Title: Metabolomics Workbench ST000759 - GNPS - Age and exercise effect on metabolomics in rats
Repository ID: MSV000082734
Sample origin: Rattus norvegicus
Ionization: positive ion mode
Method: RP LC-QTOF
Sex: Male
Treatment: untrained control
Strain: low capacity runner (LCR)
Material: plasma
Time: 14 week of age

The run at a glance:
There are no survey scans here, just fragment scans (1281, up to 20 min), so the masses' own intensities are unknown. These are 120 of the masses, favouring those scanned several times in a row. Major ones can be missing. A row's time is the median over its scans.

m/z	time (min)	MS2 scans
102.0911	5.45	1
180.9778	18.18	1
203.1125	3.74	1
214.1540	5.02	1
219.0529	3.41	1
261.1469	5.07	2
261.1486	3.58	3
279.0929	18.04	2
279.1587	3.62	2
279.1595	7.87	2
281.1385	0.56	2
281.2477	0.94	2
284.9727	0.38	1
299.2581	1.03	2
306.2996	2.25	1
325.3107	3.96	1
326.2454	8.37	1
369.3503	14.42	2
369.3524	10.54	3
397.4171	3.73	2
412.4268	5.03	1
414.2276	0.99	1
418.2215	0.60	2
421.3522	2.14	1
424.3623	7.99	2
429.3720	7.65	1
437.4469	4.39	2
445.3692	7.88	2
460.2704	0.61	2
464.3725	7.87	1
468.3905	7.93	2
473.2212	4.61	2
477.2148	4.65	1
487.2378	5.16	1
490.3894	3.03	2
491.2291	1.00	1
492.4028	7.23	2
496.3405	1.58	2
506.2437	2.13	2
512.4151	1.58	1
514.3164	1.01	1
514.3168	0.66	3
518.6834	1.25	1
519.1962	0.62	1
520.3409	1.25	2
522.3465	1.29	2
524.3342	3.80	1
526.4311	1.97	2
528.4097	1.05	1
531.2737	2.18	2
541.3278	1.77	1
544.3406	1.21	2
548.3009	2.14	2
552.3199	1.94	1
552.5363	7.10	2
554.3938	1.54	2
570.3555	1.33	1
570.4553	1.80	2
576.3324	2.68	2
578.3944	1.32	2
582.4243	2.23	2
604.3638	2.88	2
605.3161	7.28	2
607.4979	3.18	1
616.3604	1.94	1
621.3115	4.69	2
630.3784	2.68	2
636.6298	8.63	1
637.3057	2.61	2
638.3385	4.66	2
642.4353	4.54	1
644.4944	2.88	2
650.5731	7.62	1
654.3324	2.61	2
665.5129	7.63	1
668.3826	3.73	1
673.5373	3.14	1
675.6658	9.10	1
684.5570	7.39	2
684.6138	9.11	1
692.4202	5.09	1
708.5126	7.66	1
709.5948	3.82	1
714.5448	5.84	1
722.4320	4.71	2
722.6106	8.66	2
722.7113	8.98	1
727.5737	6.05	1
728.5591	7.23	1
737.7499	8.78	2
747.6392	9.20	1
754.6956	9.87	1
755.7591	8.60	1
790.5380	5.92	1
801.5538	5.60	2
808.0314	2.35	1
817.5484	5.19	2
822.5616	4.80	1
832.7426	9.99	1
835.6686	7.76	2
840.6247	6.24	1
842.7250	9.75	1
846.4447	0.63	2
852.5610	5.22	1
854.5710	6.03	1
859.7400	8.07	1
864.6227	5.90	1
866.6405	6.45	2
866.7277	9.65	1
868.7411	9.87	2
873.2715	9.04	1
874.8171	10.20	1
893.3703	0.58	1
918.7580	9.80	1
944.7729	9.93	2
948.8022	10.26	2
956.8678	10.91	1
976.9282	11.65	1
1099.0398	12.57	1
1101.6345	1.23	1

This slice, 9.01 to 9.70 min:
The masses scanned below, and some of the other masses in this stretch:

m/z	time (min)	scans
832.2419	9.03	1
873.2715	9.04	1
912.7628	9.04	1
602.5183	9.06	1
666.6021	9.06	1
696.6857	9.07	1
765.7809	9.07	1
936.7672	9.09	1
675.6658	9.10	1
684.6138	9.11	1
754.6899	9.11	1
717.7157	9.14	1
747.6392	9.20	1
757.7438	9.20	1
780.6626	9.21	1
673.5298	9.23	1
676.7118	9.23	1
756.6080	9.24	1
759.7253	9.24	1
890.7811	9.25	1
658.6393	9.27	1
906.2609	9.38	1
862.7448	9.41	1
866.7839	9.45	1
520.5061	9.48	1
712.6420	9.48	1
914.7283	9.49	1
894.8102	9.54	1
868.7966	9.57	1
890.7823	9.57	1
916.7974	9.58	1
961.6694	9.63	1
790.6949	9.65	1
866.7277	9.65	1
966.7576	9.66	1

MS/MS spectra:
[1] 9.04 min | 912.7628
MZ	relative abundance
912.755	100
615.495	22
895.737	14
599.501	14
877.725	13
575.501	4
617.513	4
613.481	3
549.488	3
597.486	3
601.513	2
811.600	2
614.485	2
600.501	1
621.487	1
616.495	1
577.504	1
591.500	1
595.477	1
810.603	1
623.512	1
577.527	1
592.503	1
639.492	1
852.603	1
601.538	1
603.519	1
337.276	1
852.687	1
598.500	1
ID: Neutral losses: NH3 to 895.737, H2O + NH3 to 877.725. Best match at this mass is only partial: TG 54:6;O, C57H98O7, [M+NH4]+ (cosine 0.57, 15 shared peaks). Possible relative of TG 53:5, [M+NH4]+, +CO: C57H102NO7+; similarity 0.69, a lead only.

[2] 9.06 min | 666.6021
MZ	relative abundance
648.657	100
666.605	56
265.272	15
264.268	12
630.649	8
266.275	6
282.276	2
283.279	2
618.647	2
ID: Ion formula probably C41H80NO5+. Another ion of the same compound would help confirm this. Some main peaks are unassigned, so the spectrum may be mixed.

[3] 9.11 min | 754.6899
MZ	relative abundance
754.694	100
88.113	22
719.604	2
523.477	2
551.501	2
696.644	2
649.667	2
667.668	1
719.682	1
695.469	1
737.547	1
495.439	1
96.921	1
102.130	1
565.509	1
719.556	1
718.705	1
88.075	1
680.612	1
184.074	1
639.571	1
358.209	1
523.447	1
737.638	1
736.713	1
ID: The ion is C46H92NO6+. Likely class: Glycerolipids. This scan alone may not settle the call.
Peak assignments: 495.439: C31H59O4+; 551.501: C35H67O4+; 754.694: C46H92NO6+ precursor

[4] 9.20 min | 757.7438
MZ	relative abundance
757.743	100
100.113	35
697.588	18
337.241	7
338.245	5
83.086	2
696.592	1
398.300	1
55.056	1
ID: By mass alone: 100.113 C6H14N+, 83.086 C6H11+.

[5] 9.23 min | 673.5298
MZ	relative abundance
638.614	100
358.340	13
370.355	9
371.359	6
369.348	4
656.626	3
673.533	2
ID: Reads as inorganic or metal-containing ion.

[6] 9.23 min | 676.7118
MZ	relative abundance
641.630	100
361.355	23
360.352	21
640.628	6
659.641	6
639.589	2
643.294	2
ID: Reads as inorganic or metal-containing ion.

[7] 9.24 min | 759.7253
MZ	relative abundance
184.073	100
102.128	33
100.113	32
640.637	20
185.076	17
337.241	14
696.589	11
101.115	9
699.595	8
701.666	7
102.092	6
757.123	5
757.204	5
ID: By mass alone: 102.128 C6H16N+, 100.113 C6H14N+.

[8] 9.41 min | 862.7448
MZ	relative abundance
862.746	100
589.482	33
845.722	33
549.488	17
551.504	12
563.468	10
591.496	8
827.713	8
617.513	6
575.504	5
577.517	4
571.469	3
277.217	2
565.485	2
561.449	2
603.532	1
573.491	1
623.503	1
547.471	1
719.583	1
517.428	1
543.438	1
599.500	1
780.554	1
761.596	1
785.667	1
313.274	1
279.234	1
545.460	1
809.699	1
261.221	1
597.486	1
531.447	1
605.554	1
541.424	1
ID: Likely formula C53H96O7 ([M+NH4]+, ion C53H100NO7+). Likely class: Glycerolipids.
Peak assignments: 277.217: C18H29O2+; 549.488: C35H65O4+; 551.504: C35H67O4+; 561.449: C35H61O5+; 563.468: C35H63O5+; 565.485: C35H65O5+; 573.491: C37H65O4+; 575.504: C37H67O4+; 577.517: C37H69O4+; 589.482: C37H65O5+; 591.496: C37H67O5+; 603.532: C39H71O4+; 617.513: C39H69O5+; 827.713: C53H95O6+; 845.722: C53H97O7+; 862.746: C53H100NO7+ precursor

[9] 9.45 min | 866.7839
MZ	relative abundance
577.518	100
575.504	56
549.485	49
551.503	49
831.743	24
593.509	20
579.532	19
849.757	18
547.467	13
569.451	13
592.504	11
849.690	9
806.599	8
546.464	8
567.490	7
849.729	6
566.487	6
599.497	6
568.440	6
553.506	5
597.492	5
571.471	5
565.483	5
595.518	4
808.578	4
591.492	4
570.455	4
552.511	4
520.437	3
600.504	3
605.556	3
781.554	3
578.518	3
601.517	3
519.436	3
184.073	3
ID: Likely formula C53H100O7 ([M+NH4]+, ion C53H104NO7+). Likely class: Glycerolipids.
Peak assignments: 549.485: C35H65O4+; 551.503: C35H67O4+; 565.483: C35H65O5+; 577.518: C37H69O4+; 579.532: C37H71O4+; 592.504: C37H68O5+•; 831.743: C53H99O6+; 849.757: C53H101O7+

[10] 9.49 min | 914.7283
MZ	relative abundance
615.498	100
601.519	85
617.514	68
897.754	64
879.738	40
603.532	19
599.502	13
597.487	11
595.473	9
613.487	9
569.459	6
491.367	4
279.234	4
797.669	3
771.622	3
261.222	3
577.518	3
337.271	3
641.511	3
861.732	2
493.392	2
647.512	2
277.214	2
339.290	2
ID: Ion formula probably C59H96NO6+.
Peak assignments: 491.367: C37H47+; 569.459: C37H61O4+; 595.473: C39H63O4+; 597.487: C39H65O4+; 599.502: C39H67O4+; 601.519: C39H69O4+; 603.532: C39H71O4+; 615.498: C39H67O5+; 617.514: C39H69O5+

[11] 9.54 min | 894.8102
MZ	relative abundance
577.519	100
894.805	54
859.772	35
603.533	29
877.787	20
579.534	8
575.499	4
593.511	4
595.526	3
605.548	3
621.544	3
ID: Neutral losses: NH3 to 877.787, H2O + NH3 to 859.772.

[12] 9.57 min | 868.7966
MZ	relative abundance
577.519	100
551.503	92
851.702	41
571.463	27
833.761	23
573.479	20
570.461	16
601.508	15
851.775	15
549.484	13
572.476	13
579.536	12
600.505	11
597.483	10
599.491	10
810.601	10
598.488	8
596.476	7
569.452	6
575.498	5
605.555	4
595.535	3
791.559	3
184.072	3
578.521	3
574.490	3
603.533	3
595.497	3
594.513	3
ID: Ion formula probably C53H106NO7+.

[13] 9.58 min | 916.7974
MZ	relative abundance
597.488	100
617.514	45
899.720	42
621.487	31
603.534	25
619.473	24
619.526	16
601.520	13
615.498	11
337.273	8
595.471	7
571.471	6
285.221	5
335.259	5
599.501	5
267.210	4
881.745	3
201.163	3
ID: The ion is C57H106NO7+.

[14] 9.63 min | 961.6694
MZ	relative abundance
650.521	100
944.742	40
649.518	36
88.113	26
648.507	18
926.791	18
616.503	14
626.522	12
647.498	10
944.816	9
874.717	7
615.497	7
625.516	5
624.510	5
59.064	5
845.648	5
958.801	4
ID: Ion formula probably C61H94KO6+.
Peak assignments: 626.522: C43H71K+•

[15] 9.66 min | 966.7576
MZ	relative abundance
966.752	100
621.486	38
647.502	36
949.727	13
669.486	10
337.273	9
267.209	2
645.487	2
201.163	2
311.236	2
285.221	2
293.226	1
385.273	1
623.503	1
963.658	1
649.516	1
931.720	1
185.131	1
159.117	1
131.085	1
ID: Level 3: TG 60:13 | C63H96O6 | [M+NH4]+. Sum composition; the individual chains are not resolved.
Peak assignments: 201.163: C15H21+; 267.209: C20H27+; 285.221: C20H29O+; 311.236: C22H31O+; 337.273: C21H37O3+; 621.486: C41H65O4+; 645.487: C43H65O4+; 647.502: C43H67O4+; 669.486: C45H65O4+; 949.727: C63H97O6+; 966.752: C63H100NO6+ precursor

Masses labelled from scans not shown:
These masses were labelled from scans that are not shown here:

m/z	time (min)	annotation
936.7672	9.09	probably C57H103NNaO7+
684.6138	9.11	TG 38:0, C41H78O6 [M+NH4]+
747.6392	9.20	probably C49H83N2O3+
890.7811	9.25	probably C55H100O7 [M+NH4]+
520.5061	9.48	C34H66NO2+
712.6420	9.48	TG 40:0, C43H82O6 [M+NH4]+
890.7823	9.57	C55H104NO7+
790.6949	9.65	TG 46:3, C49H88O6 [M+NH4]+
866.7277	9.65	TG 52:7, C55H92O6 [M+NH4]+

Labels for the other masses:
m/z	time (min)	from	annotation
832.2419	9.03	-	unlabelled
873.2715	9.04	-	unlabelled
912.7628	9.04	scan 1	unlabelled
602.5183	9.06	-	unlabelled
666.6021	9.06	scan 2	tentatively C41H80NO5+ (the spectrum may be mixed)
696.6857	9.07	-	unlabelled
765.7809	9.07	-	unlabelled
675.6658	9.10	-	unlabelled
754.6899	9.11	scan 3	probably C46H92NO6+
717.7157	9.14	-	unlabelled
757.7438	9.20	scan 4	unlabelled
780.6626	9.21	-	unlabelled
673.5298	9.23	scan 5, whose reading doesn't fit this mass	unlabelled
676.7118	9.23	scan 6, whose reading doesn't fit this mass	unlabelled
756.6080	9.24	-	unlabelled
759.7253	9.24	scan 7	unlabelled
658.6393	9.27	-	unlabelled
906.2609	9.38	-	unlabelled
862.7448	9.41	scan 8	probably C53H96O7 [M+NH4]+
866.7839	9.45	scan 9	probably C53H100O7 [M+NH4]+
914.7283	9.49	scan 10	tentatively C59H96NO6+
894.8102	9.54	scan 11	unlabelled
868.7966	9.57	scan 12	tentatively C53H106NO7+
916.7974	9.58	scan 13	probably C57H106NO7+
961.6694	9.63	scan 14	tentatively C61H94KO6+
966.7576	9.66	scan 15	TG 60:13, C63H96O6 [M+NH4]+